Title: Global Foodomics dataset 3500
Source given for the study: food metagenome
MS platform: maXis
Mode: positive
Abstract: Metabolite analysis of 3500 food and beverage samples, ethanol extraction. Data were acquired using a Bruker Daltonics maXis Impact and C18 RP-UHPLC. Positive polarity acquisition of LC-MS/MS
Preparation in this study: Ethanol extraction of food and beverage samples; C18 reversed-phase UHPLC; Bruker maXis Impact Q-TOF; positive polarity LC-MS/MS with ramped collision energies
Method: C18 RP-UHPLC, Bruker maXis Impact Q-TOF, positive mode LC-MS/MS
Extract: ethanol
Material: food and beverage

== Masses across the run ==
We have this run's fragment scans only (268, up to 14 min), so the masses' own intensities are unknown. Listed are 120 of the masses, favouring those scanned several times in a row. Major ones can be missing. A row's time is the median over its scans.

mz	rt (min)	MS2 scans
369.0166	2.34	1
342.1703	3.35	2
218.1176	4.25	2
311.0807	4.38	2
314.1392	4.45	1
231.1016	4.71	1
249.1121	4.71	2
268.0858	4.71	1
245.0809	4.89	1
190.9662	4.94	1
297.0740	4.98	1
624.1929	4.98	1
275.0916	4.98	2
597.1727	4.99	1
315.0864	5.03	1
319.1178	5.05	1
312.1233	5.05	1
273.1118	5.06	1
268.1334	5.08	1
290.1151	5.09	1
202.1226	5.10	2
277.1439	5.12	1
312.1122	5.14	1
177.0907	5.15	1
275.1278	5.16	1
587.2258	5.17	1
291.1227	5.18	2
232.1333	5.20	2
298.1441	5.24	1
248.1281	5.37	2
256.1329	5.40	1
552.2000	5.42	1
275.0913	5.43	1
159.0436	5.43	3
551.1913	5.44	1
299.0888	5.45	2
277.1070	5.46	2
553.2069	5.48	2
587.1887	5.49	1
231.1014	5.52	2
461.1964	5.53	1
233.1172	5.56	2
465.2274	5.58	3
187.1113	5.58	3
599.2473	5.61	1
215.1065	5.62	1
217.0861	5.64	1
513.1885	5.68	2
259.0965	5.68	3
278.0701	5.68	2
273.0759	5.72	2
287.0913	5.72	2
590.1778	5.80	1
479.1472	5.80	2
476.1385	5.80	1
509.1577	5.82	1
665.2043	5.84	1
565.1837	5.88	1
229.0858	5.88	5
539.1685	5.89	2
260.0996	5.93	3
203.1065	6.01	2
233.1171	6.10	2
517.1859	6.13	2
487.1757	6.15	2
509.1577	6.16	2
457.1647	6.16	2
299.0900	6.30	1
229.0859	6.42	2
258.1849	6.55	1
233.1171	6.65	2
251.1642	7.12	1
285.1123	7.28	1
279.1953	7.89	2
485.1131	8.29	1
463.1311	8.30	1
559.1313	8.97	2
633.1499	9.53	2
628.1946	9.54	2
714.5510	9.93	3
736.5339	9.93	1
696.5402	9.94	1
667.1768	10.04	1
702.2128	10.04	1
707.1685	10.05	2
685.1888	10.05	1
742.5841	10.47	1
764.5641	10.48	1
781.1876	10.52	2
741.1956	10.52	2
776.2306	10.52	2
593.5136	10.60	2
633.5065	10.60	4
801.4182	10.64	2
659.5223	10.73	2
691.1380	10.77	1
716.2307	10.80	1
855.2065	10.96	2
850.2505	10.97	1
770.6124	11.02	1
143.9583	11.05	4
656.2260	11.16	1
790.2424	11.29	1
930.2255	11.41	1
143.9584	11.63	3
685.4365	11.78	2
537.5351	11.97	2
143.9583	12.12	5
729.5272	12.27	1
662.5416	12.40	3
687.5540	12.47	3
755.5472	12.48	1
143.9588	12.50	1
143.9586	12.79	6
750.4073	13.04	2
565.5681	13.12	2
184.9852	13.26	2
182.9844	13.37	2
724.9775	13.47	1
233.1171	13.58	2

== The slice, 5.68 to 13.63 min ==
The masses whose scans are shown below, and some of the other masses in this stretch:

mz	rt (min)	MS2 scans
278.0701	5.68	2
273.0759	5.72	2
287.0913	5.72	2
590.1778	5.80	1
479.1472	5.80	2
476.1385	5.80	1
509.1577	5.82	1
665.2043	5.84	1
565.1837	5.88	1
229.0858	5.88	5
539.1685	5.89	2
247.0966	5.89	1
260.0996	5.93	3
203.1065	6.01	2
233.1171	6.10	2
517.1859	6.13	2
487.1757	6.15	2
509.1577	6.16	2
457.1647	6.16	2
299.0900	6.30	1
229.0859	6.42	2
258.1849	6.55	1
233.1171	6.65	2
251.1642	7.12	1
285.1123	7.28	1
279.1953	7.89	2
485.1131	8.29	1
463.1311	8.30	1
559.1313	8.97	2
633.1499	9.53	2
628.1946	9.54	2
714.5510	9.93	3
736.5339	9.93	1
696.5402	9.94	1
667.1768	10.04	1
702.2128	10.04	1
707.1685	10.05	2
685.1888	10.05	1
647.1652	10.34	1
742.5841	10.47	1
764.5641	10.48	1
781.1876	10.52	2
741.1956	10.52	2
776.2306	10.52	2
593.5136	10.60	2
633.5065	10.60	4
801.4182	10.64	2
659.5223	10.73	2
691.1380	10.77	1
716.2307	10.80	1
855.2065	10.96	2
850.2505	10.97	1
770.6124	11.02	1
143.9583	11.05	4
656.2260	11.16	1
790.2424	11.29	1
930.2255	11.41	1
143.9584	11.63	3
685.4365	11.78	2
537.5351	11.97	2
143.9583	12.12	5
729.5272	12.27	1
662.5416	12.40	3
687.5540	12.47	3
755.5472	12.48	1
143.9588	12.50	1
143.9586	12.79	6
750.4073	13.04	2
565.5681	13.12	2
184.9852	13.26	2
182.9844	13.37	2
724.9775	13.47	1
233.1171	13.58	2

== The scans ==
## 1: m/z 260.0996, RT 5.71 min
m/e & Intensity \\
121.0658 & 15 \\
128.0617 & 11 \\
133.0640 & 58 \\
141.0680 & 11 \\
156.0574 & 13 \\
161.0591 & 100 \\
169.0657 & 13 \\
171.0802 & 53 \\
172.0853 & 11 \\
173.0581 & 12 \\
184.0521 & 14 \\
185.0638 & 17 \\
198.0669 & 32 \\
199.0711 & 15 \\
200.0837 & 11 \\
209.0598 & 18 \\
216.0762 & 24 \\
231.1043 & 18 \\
[M+H]+ of C15H14O4; probably Yangonin, COc1ccc(C=Cc2cc(OC)cc(=O)o2)cc1 or a near isomer. The selected precursor is its M+1 isotope peak. Estimated probability 0.82.

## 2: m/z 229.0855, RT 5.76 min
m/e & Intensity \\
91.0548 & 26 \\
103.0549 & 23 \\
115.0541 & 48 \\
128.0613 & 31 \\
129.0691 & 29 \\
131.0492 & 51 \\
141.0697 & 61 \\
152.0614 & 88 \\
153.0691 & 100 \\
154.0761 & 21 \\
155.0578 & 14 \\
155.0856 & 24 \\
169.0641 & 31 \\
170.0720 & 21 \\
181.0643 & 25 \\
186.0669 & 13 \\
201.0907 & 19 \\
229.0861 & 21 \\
Ion C14H13O3+, likely [M+H]+ of C14H12O3; structure open. Estimated probability 1.00.
Assigned peaks:
  91.0548: C7H7+
  103.0549: C8H7+
  115.0541: C9H7+
  128.0613: C10H8+•
  129.0691: C10H9+
  131.0492: C9H7O+ (C5H6O2 lost)
  141.0697: C11H9+ (C3H4O3 lost)
  152.0614: C12H8+•
  153.0691: C12H9+ (C2H4O3 lost)
  155.0856: C12H11+ (C2H2O3 lost)
  169.0641: C12H9O+ (C2H4O2 lost)
  170.0720: C12H10O+•
  181.0643: C13H9O+ (CH4O2 lost)
  186.0669: C12H10O2+•
  201.0907: C13H13O2+ (CO lost)
  229.0861: C14H13O3+ precursor
Candidates for C14H12O3 [M+H]+, with the chance of each:
  Desmethoxyyangonin, COc1cc(C=Cc2ccccc2)oc(=O)c1 17%
  not listed 83%

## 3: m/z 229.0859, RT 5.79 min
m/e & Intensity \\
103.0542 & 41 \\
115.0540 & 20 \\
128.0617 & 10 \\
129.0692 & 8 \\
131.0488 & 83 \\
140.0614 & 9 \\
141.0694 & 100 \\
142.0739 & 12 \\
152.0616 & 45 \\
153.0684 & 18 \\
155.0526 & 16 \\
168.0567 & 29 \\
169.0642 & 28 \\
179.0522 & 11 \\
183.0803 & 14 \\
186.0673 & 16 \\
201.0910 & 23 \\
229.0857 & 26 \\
Ion C14H13O3+, likely [M+H]+ of C14H12O3; structure open. Estimated probability 0.99.
Assigned peaks:
  103.0542: C8H7+
  115.0540: C9H7+
  129.0692: C10H9+
  131.0488: C9H7O+ (C5H6O2 lost)
  141.0694: C11H9+ (C3H4O3 lost)
  152.0616: C12H8+•
  168.0567: C12H8O+•
  169.0642: C12H9O+ (C2H4O2 lost)
  183.0803: C13H11O+ (CH2O2 lost)
  186.0673: C12H10O2+•
  201.0910: C13H13O2+ (CO lost)
  229.0857: C14H13O3+ precursor

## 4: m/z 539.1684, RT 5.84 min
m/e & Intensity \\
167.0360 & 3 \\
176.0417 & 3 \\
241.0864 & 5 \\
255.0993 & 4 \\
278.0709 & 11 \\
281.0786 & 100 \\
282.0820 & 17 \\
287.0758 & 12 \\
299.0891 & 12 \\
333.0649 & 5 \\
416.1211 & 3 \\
The ion is C30H28NaO8+. Estimated probability 0.99.
Assigned peaks:
  255.0993: C14H16NaO3+
  281.0786: C15H14NaO4+
  287.0758: C12H15O8+
  299.0891: C15H16NaO5+

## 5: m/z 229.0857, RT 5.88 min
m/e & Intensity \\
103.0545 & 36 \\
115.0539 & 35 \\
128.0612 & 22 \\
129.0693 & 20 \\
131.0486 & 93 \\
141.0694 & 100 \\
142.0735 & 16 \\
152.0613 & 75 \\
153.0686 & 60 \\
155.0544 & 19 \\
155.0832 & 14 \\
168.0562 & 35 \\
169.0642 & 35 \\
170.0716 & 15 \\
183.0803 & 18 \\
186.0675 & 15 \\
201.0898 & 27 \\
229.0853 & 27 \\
Ion C14H13O3+, likely [M+H]+ of C14H12O3; structure open. Estimated probability 1.00.
Assigned peaks:
  103.0545: C8H7+
  115.0539: C9H7+
  128.0612: C10H8+•
  129.0693: C10H9+
  131.0486: C9H7O+ (C5H6O2 lost)
  141.0694: C11H9+ (C3H4O3 lost)
  152.0613: C12H8+•
  153.0686: C12H9+ (C2H4O3 lost)
  168.0562: C12H8O+•
  169.0642: C12H9O+ (C2H4O2 lost)
  170.0716: C12H10O+•
  183.0803: C13H11O+ (CH2O2 lost)
  186.0675: C12H10O2+•
  201.0898: C13H13O2+ (CO lost)
  229.0853: C14H13O3+ precursor

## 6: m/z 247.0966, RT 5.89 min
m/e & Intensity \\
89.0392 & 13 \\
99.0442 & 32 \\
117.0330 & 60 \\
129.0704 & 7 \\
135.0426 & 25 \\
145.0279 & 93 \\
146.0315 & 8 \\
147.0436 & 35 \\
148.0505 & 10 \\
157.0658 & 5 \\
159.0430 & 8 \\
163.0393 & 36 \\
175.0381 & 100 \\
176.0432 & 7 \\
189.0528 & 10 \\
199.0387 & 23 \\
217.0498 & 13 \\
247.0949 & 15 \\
Ion C14H15O4+, likely [M+H]+ of C14H14O4; structure open. Estimated probability 0.98.
Assigned peaks:
  89.0392: C7H5+
  99.0442: C5H7O2+
  117.0330: C8H5O+
  129.0704: C10H9+
  145.0279: C9H5O2+
  147.0436: C9H7O2+
  159.0430: C10H7O2+ (C4H8O2 lost)
  163.0393: C9H7O3+ (C5H8O lost)
  175.0381: C10H7O3+ (C4H8O lost)
  199.0387: C12H7O3+
  217.0498: C12H9O4+ (C2H6 lost)
  247.0949: C14H15O4+ precursor
Candidates for C14H14O4 [M+H]+, with the chance of each:
  COC(C)=CC(=O)C=Cc1ccc2c(c1)OCO2 (in silico) 10%
  not listed 90%

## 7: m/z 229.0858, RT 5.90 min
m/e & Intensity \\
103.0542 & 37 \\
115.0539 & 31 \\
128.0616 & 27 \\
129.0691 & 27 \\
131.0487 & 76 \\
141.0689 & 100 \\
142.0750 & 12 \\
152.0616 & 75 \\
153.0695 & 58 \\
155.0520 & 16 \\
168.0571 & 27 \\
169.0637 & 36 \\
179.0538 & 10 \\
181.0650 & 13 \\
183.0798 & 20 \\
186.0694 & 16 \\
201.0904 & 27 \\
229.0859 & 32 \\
Ion C14H13O3+, likely [M+H]+ of C14H12O3; structure open. Estimated probability 1.00.
Assigned peaks:
  103.0542: C8H7+
  115.0539: C9H7+
  128.0616: C10H8+•
  129.0691: C10H9+
  131.0487: C9H7O+ (C5H6O2 lost)
  141.0689: C11H9+ (C3H4O3 lost)
  152.0616: C12H8+•
  153.0695: C12H9+ (C2H4O3 lost)
  168.0571: C12H8O+•
  169.0637: C12H9O+ (C2H4O2 lost)
  181.0650: C13H9O+ (CH4O2 lost)
  183.0798: C13H11O+ (CH2O2 lost)
  201.0904: C13H13O2+ (CO lost)
  229.0859: C14H13O3+ precursor

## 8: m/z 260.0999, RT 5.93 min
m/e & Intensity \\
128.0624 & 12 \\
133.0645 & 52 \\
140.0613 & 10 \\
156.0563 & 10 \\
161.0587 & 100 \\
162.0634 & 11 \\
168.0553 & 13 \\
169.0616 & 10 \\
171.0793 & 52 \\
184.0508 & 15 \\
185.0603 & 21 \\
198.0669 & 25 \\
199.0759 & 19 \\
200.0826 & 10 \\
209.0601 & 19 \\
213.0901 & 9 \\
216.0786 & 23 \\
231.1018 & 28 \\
No confident formula. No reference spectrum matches.

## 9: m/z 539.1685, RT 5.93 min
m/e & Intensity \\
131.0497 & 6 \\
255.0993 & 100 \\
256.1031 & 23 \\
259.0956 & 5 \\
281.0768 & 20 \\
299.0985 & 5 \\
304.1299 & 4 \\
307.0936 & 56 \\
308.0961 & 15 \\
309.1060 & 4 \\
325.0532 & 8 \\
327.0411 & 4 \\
Ion formula probably C30H28NaO8+. A better scan would help confirm this. Estimated probability 0.89.
Assigned peaks:
  131.0497: C9H7O+
  255.0993: C14H16NaO3+
  259.0956: C15H15O4+
  281.0768: C15H14NaO4+
  307.0936: C17H16NaO4+
Candidates for C15H14O4 [2M+Na]+, with the chance of each:
  Xanthoxyletin, COc1c2c(cc3oc(=O)ccc13)OC(C)(C)C=C2 15%
  Luvangetin, COc1c2c(cc3ccc(=O)oc13)C=CC(C)(C)O2 6%
  Yangonin, COc1ccc(C=Cc2cc(OC)cc(=O)o2)cc1 5%
  5-Methoxyseselin, COc1cc2c(c3oc(=O)ccc13)C=CC(C)(C)O2 4%
  not listed 70%

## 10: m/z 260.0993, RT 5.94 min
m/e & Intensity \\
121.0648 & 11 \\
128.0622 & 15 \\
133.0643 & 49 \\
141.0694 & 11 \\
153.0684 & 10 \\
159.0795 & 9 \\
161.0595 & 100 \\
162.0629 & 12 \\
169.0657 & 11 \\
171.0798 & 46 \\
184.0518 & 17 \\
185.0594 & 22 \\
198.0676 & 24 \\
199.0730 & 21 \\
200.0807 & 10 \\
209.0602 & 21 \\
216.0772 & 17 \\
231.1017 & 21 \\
Small ions: 121.0648 C8H9O+. No confident formula. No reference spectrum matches.

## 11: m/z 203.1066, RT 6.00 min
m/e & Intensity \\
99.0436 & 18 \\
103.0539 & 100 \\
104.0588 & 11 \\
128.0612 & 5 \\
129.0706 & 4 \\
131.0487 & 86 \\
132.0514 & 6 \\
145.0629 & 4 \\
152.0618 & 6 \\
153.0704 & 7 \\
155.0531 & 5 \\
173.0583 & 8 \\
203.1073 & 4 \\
Ion C13H15O2+, likely [M+H]+ of C13H14O2; structure open. Estimated probability 0.78.
Assigned peaks:
  99.0436: C5H7O2+
  103.0539: C8H7+
  131.0487: C9H7O+ (C4H8O lost)
  153.0704: C12H9+
  173.0583: C11H9O2+ (C2H6 lost)
  203.1073: C13H15O2+ precursor
Candidates for C13H14O2 [M+H]+, with the chance of each:
  CCC(=O)CC(=O)C=Cc1ccccc1 (in silico) 7%
  COC(C)=CC(=O)C=Cc1ccccc1 (in silico) 6%
  not listed 87%

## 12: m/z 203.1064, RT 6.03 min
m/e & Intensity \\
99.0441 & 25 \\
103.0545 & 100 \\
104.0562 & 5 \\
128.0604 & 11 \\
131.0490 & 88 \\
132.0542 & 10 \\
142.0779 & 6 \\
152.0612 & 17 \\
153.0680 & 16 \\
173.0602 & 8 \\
The ion is C13H15O2+. Estimated probability 1.00.
Assigned peaks:
  99.0441: C5H7O2+
  103.0545: C8H7+
  131.0490: C9H7O+ (C4H8O lost)
  152.0612: C12H8+•
  173.0602: C11H9O2+ (C2H6 lost)

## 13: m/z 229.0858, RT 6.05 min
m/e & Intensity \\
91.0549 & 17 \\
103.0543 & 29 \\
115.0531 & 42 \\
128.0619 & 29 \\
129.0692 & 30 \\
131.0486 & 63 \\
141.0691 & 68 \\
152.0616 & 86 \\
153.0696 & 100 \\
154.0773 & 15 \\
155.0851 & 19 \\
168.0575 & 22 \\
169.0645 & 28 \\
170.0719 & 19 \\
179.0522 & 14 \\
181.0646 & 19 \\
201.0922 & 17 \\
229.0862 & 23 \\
Ion C14H13O3+, likely [M+H]+ of C14H12O3; structure open. Estimated probability 1.00.
Assigned peaks:
  91.0549: C7H7+
  103.0543: C8H7+
  115.0531: C9H7+
  128.0619: C10H8+•
  129.0692: C10H9+
  131.0486: C9H7O+ (C5H6O2 lost)
  141.0691: C11H9+ (C3H4O3 lost)
  152.0616: C12H8+•
  153.0696: C12H9+ (C2H4O3 lost)
  154.0773: C12H10+•
  155.0851: C12H11+ (C2H2O3 lost)
  168.0575: C12H8O+•
  169.0645: C12H9O+ (C2H4O2 lost)
  170.0719: C12H10O+•
  181.0646: C13H9O+ (CH4O2 lost)
  229.0862: C14H13O3+ precursor
Candidates for C14H12O3 [M+H]+, with the chance of each:
  Desmethoxyyangonin, COc1cc(C=Cc2ccccc2)oc(=O)c1 17%
  not listed 83%

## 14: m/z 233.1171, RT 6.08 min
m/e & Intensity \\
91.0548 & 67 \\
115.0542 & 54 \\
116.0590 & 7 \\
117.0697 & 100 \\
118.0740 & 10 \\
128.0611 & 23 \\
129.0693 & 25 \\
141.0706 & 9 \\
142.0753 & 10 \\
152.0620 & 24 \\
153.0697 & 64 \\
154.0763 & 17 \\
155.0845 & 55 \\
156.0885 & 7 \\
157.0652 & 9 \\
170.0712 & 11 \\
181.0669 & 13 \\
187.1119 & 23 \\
Dihydrokavain, C14H16O3, [M+H]+, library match (level 2). SMILES COC1=CC(=O)OC(CCc2ccccc2)C1. Class: Phenylpropanoids and polyketides / Kavalactones.
Assigned peaks:
  91.0548: C7H7+ benzyl/tropylium
  115.0542: C9H7+
  117.0697: C9H9+
  128.0611: C10H8+•
  129.0693: C10H9+
  152.0620: C12H8+•
  153.0697: C12H9+
  155.0845: C12H11+ (C2H6O3 lost)
  157.0652: C11H9O+ (C3H8O2 lost)
  187.1119: C13H15O+ (CH2O2 lost)

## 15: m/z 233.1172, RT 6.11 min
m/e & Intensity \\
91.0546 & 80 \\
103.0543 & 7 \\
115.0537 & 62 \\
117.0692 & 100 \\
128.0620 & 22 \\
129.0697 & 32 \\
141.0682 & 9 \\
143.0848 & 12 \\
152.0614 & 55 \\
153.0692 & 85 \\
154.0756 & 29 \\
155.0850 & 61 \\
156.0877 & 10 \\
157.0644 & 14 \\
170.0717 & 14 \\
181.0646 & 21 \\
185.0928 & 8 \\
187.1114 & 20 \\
Tentative: Dihydrokavain (C14H16O3, [M+H]+), COC1=CC(=O)OC(CCc2ccccc2)C1, or a close isomer.
Assigned peaks:
  91.0546: C7H7+
  103.0543: C8H7+
  115.0537: C9H7+
  117.0692: C9H9+
  128.0620: C10H8+•
  129.0697: C10H9+
  152.0614: C12H8+•
  153.0692: C12H9+
  155.0850: C12H11+ (C2H6O3 lost)
  157.0644: C11H9O+ (C3H8O2 lost)
  187.1114: C13H15O+ (CH2O2 lost)

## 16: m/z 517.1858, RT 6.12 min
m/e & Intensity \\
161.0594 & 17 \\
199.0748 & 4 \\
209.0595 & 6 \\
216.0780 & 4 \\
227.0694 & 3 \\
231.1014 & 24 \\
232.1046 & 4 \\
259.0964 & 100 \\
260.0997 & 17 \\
The ion is C30H29O8+. Estimated probability 0.97.
Assigned peaks:
  161.0594: C10H9O2+
  199.0748: C13H11O2+
  209.0595: C14H9O2+
  231.1014: C14H15O3+
  259.0964: C15H15O4+

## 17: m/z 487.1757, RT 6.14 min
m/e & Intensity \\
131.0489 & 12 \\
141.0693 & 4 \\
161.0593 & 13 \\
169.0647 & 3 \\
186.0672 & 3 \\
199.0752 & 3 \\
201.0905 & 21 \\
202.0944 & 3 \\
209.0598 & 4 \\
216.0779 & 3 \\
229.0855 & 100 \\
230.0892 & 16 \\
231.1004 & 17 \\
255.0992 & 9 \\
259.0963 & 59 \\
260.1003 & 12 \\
The ion is C29H27O7+. Estimated probability 0.98.
Assigned peaks:
  131.0489: C9H7O+
  141.0693: C11H9+
  161.0593: C10H9O2+
  201.0905: C13H13O2+
  209.0598: C14H9O2+
  229.0855: C14H13O3+
  231.1004: C14H15O3+
  259.0963: C15H15O4+

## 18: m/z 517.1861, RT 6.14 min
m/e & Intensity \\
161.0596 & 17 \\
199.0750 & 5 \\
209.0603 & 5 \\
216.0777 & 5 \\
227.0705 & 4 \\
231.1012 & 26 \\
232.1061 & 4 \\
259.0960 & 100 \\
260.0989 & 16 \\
The ion is C30H29O8+. Estimated probability 0.97.
Assigned peaks:
  161.0596: C10H9O2+
  199.0750: C13H11O2+
  231.1012: C14H15O3+
  259.0960: C15H15O4+

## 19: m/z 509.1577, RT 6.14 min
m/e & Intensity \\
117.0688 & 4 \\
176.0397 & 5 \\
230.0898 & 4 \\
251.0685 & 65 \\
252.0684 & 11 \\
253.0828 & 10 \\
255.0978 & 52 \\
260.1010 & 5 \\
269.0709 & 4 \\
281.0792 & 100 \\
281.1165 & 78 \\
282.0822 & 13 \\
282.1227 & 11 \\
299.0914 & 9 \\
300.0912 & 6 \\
Ion C29H26NaO7+, likely [M+Na]+ of C29H26O7; structure open. This ion alone may not settle the call. Estimated probability 0.74.
Assigned peaks:
  117.0688: C9H9+
  253.0828: C14H14NaO3+
  255.0978: C14H16NaO3+
  281.0792: C17H13O4+
  281.1165: C18H17O3+
  299.0914: C17H15O5+

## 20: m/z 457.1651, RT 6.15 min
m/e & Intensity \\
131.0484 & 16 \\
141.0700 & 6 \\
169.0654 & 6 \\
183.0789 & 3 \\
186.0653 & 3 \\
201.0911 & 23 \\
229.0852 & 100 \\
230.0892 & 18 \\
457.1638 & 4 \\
The ion is C28H25O6+. Estimated probability 0.91.
Assigned peaks:
  131.0484: C9H7O+
  141.0700: C11H9+
  169.0654: C12H9O+
  201.0911: C13H13O2+
  229.0852: C14H13O3+
  457.1638: C28H25O6+ precursor

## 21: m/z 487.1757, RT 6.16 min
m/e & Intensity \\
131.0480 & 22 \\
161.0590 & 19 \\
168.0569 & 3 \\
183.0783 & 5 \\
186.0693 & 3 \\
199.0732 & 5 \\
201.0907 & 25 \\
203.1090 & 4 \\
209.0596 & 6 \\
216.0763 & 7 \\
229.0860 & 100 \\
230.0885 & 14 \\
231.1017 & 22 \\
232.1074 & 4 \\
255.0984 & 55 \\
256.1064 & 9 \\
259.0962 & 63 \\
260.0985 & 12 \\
Comes out with scan 19, and together they fit one molecule, C29H26O7, as [M+Na]+ there and [M+H]+ here. That would make the ion C29H27O7+.
Assigned peaks:
  131.0480: C9H7O+
  161.0590: C10H9O2+
  201.0907: C13H13O2+
  209.0596: C14H9O2+
  229.0860: C14H13O3+
  231.1017: C14H15O3+
  259.0962: C15H15O4+

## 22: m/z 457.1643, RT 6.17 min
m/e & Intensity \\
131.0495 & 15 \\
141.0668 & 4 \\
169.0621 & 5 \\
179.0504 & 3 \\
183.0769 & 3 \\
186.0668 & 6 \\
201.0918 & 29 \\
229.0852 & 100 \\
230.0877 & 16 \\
Level 2: C28H24O6 | [M+H]+ | COc1cc(C2C(c3ccccc3)C(c3cc(OC)cc(=O)o3)C2c2ccccc2)oc(=O)c1.
Assigned peaks:
  131.0495: C9H7O+
  229.0852: C14H13O3+

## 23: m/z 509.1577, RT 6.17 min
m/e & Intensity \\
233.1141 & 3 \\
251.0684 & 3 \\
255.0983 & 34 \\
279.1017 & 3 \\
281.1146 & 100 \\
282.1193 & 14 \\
Ion C29H26NaO7+, likely [M+Na]+ of C29H26O7; structure open. This ion alone may not settle the call. Estimated probability 0.74.
Assigned peaks:
  255.0983: C14H16NaO3+
  281.1146: C16H18NaO3+

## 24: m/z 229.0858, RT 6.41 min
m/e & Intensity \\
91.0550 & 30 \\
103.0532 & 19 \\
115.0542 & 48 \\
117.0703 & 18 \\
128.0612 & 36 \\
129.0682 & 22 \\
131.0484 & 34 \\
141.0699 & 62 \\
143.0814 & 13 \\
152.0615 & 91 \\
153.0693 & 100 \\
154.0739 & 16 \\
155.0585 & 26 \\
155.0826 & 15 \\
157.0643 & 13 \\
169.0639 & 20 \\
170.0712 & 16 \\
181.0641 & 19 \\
Ion C14H13O3+, likely [M+H]+ of C14H12O3; structure open. Estimated probability 0.99.
Assigned peaks:
  103.0532: C8H7+
  115.0542: C9H7+
  117.0703: C9H9+
  128.0612: C10H8+•
  131.0484: C9H7O+ (C5H6O2 lost)
  141.0699: C11H9+ (C3H4O3 lost)
  152.0615: C12H8+•
  153.0693: C12H9+ (C2H4O3 lost)
  157.0643: C11H9O+ (C3H4O2 lost)
  169.0639: C12H9O+ (C2H4O2 lost)
  181.0641: C13H9O+ (CH4O2 lost)
Candidates for C14H12O3 [M+H]+, with the chance of each:
  Desmethoxyyangonin, COc1cc(C=Cc2ccccc2)oc(=O)c1 17%
  not listed 83%

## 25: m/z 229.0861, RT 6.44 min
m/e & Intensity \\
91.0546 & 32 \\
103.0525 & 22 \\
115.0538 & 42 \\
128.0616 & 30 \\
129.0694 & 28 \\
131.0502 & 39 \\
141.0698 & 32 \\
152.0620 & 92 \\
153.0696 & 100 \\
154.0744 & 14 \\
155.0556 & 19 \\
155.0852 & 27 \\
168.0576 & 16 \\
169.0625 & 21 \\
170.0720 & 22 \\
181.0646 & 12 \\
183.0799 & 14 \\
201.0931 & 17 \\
Ion C14H13O3+, likely [M+H]+ of C14H12O3; structure open. Estimated probability 0.99.
Assigned peaks:
  91.0546: C7H7+
  115.0538: C9H7+
  128.0616: C10H8+•
  129.0694: C10H9+
  141.0698: C11H9+ (C3H4O3 lost)
  152.0620: C12H8+•
  153.0696: C12H9+ (C2H4O3 lost)
  155.0852: C12H11+ (C2H2O3 lost)
  168.0576: C12H8O+•
  170.0720: C12H10O+•
  181.0646: C13H9O+ (CH4O2 lost)
  183.0799: C13H11O+ (CH2O2 lost)
Candidates for C14H12O3 [M+H]+, with the chance of each:
  Desmethoxyyangonin, COc1cc(C=Cc2ccccc2)oc(=O)c1 17%
  not listed 83%

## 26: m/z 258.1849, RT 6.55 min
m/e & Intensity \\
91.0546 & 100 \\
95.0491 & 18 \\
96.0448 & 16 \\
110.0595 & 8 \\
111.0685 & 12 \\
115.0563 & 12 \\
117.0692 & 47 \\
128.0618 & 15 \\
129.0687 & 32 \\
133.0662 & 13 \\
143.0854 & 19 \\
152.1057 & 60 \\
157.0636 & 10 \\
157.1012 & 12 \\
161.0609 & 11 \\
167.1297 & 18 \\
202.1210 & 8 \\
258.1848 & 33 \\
Ion C17H24NO+, likely [M+H]+ of C17H23NO; structure open. Estimated probability 0.73.
Assigned peaks:
  91.0546: C7H7+
  95.0491: C6H7O+
  96.0448: C5H6NO+
  110.0595: C6H8NO+
  117.0692: C9H9+
  128.0618: C10H8+•
  129.0687: C10H9+
  143.0854: C11H11+
  152.1057: C9H14NO+
  157.0636: C11H9O+
  157.1012: C12H13+
  258.1848: C17H24NO+ precursor

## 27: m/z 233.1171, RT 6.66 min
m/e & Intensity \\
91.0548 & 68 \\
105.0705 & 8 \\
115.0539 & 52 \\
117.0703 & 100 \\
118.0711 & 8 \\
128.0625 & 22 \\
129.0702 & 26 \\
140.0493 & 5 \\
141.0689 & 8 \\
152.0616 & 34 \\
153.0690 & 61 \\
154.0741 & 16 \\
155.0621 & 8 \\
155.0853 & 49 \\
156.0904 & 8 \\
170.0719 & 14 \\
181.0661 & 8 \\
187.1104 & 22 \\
[M+H]+ of C14H16O3; a weak lead is Dihydrokavain, COC1=CC(=O)OC(CCc2ccccc2)C1 or something close to it. Estimated probability 0.70. Class: Kavalactones.
Assigned peaks:
  91.0548: C7H7+
  105.0705: C8H9+
  115.0539: C9H7+
  117.0703: C9H9+
  128.0625: C10H8+•
  129.0702: C10H9+
  141.0689: C11H9+ (C3H8O3 lost)
  152.0616: C12H8+•
  153.0690: C12H9+
  155.0853: C12H11+ (C2H6O3 lost)
  170.0719: C12H10O+•
  187.1104: C13H15O+ (CH2O2 lost)
Candidates for C14H16O3 [M+H]+, with the chance of each:
  Dihydrokavain, COC1=CC(=O)OC(CCc2ccccc2)C1 22%
  4-methoxy-5-methyl-5-(2-phenylethyl)furan-2-one, COC1=CC(=O)OC1(C)CCc1ccccc1 11%
  3-methoxy-2-(3-phenylpropyl)-2H-furan-5-one, COC1=CC(=O)OC1CCCc1ccccc1 7%
  not listed 60%

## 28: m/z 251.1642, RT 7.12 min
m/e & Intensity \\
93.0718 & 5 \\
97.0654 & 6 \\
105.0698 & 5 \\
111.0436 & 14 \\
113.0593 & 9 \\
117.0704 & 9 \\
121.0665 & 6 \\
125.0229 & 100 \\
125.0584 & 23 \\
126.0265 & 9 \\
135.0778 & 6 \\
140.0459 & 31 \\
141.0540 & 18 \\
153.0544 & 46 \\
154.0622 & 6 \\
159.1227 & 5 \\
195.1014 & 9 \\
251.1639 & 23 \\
Ion C15H23O3+, likely [M+H]+ of C15H22O3; structure open. Estimated probability 0.95. Class: Pyrans.
Assigned peaks:
  97.0654: C6H9O+
  105.0698: C8H9+
  111.0436: C6H7O2+
  113.0593: C6H9O2+
  117.0704: C9H9+
  125.0229: C6H5O3+
  140.0459: C7H8O3+•
  141.0540: C7H9O3+
  153.0544: C8H9O3+ (C7H14 lost)
  195.1014: C11H15O3+ (C4H8 lost)
  251.1639: C15H23O3+ precursor

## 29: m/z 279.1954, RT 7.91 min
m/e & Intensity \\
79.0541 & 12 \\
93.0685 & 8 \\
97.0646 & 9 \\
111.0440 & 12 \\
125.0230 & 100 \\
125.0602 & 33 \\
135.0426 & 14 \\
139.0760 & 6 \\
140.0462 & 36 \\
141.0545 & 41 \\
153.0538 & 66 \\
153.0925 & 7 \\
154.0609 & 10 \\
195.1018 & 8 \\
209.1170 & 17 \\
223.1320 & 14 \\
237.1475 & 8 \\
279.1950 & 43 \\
[M+H]+ of C17H26O3; a weak lead is 4-methoxy-6-undec-10-enylpyran-2-one, C=CCCCCCCCCCc1cc(OC)cc(=O)o1 or something close to it. Estimated probability 0.64.
Assigned peaks:
  79.0541: C6H7+
  97.0646: C6H9O+
  111.0440: C6H7O2+
  125.0230: C6H5O3+
  125.0602: C7H9O2+
  140.0462: C7H8O3+•
  141.0545: C7H9O3+
  153.0538: C8H9O3+
  195.1018: C11H15O3+ (C6H12 lost)
  209.1170: C12H17O3+ (C5H10 lost)
  223.1320: C13H19O3+ (C4H8 lost)
  237.1475: C14H21O3+ (C3H6 lost)
  279.1950: C17H27O3+ precursor

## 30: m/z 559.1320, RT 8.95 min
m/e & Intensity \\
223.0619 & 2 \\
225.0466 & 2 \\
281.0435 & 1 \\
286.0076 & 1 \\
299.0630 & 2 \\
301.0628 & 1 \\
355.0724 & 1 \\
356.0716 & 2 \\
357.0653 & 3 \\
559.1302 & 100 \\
Reads as siloxane background ion. Estimated probability 0.95.

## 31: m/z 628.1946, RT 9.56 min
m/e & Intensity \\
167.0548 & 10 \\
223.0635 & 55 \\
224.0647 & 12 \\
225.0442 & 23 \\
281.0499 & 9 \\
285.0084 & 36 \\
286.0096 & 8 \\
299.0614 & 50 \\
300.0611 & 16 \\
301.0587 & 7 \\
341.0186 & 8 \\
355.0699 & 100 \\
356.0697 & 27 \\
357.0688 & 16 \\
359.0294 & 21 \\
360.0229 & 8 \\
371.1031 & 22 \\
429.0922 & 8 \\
Reads as siloxane background ion. Estimated probability 0.95.

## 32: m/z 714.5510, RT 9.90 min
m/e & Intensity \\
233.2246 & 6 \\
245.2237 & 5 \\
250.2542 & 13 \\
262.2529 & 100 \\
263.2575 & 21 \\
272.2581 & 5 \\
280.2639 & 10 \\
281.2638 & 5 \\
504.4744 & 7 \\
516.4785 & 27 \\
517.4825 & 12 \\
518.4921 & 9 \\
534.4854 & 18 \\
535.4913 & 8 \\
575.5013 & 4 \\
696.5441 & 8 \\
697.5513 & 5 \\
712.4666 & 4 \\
Tentatively the lipid HexCer 34:2;O3 (C40H75NO9, [M+H]+). Estimated probability 0.53.
Assigned peaks:
  262.2529: C18H32N+
  272.2581: C16H34NO2+
  280.2639: C18H34NO+
  518.4921: C34H64NO2+
  534.4854: C34H64NO3+
  575.5013: C37H67O4+

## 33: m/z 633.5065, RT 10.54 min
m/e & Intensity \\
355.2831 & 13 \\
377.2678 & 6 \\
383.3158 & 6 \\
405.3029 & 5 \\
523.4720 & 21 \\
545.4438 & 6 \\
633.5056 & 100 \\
Ion C37H70NaO6+, likely [M+Na]+ of C37H70O6; structure open. Estimated probability 0.98. Class: Glycerolipids.
Assigned peaks:
  355.2831: C21H39O4+
  383.3158: C23H43O4+
  523.4720: C33H63O4+
  633.5056: C37H70NaO6+ precursor

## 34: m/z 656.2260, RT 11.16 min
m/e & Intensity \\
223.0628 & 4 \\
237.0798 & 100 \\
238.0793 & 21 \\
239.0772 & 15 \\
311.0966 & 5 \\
C33H31FN7O7+ fits the precursor's mass; [M+H]+ of C33H30FN7O7. Structure not assigned.
Assigned peaks:
  223.0628: C9H8FN4O2+
  237.0798: C12H12FNO3+•
  311.0966: C21H12FN2+

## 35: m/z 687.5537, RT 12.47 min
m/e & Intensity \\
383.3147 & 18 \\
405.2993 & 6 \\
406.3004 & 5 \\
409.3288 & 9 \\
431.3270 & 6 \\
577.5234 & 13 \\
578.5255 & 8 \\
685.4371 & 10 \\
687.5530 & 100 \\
Ion C41H76NaO6+, likely [M+Na]+ of C41H76O6; structure open. Estimated probability 0.96. Class: Glycerolipids.
Assigned peaks:
  383.3147: C23H43O4+
  405.2993: C25H41O4+
  687.5530: C41H76NaO6+ precursor

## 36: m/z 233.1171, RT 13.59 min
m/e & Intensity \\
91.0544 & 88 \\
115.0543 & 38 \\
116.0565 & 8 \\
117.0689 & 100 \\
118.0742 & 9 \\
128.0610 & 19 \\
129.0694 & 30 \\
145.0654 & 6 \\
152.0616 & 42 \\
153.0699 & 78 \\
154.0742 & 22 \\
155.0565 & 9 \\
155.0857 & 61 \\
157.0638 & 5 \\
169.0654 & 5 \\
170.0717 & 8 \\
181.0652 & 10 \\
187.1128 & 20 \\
Level 2: Dihydrokavain | C14H16O3 | [M+H]+ | COC1=CC(=O)OC(CCc2ccccc2)C1. Belongs to Phenylpropanoids and polyketides > Kavalactones.
Assigned peaks:
  91.0544: C7H7+ benzyl/tropylium
  115.0543: C9H7+
  117.0689: C9H9+
  128.0610: C10H8+•
  129.0694: C10H9+
  145.0654: C10H9O+ (C4H8O2 lost)
  152.0616: C12H8+•
  153.0699: C12H9+
  155.0857: C12H11+ (C2H6O3 lost)
  157.0638: C11H9O+ (C3H8O2 lost)

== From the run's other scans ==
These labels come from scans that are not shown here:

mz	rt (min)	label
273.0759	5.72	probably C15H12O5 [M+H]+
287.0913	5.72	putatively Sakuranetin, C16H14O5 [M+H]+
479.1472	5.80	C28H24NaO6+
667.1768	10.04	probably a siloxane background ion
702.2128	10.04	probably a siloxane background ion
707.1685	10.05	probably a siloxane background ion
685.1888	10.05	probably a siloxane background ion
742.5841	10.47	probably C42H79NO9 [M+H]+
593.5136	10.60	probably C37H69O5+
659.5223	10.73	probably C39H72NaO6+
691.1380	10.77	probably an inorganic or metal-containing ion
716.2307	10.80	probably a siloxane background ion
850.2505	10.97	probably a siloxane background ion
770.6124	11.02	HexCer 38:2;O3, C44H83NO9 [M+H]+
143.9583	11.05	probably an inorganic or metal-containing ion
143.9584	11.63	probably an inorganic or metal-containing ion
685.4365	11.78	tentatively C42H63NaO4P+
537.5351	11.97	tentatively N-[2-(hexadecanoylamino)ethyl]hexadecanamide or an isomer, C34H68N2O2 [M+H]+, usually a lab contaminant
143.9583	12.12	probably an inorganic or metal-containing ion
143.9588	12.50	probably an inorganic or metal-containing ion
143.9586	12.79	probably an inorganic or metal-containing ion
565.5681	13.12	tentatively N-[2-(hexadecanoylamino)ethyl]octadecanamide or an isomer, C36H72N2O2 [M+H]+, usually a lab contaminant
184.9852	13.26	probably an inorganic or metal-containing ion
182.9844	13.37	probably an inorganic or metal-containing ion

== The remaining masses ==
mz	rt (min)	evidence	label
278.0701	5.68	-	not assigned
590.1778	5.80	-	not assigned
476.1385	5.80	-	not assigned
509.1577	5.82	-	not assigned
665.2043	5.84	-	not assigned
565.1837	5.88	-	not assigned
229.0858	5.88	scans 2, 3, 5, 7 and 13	probably C14H12O3 [M+H]+
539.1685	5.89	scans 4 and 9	C30H28NaO8+
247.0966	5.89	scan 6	probably C14H14O4 [M+H]+
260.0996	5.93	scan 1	perhaps an isotope peak of C15H15O4+
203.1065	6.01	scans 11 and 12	probably C13H14O2 [M+H]+
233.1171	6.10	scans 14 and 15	putatively Dihydrokavain, C14H16O3 [M+H]+
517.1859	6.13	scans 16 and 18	C30H29O8+
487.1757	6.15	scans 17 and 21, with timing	probably [M+H]+ of the molecule that gives 509.1577 (C29H26O7)
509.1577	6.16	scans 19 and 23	probably C29H26O7 [M+Na]+
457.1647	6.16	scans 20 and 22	putatively COc1cc(C2C(c3ccccc3)C(c3cc(OC)cc(=O)o3)C2c2ccccc2)oc(=O)c1, C28H24O6 [M+H]+
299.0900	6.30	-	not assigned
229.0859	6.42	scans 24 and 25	probably C14H12O3 [M+H]+
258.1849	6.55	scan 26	probably C17H23NO [M+H]+
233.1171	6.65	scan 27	tentatively Dihydrokavain or an isomer, C14H16O3 [M+H]+
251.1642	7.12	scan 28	probably C15H22O3 [M+H]+
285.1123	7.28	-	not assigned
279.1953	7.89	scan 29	tentatively 4-methoxy-6-undec-10-enylpyran-2-one or an isomer, C17H26O3 [M+H]+
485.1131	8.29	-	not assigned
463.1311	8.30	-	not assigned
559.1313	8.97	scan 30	probably a siloxane background ion
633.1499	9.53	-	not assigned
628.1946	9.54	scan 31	probably a siloxane background ion
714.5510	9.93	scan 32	tentatively HexCer 34:2;O3, C40H75NO9 [M+H]+
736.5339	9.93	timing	probably [M+Na]+ of the molecule that gives 714.5510 (tentatively HexCer 34:2;O3)
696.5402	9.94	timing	probably [M+H-H2O]+ of the molecule that gives 714.5510 (tentatively HexCer 34:2;O3)
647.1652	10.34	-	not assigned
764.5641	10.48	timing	probably [M+Na]+ of the molecule that gives 742.5841 (C42H79NO9)
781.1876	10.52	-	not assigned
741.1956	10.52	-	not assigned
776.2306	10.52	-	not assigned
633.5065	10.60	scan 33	probably C37H70O6 [M+Na]+
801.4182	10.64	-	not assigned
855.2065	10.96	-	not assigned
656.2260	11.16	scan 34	probably C33H30FN7O7 [M+H]+
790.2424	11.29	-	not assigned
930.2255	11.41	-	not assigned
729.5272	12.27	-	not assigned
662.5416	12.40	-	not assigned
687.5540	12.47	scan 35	probably C41H76O6 [M+Na]+
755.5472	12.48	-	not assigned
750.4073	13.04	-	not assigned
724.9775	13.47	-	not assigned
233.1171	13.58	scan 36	putatively Dihydrokavain, C14H16O3 [M+H]+

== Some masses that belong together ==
- At 6.16 min, 2 masses probably come from one molecule, C29H26O7: 509.1577 [M+Na]+ and 487.1757 [M+H]+.
- At 9.93 min, 3 masses probably come from one molecule, tentatively HexCer 34:2;O3 (C40H75NO9): 714.5510 [M+H]+, 736.5339 [M+Na]+ and 696.5402 [M+H-H2O]+.
- At 10.47 min, 2 masses probably come from one molecule, C42H79NO9: 742.5841 [M+H]+ and 764.5641 [M+Na]+.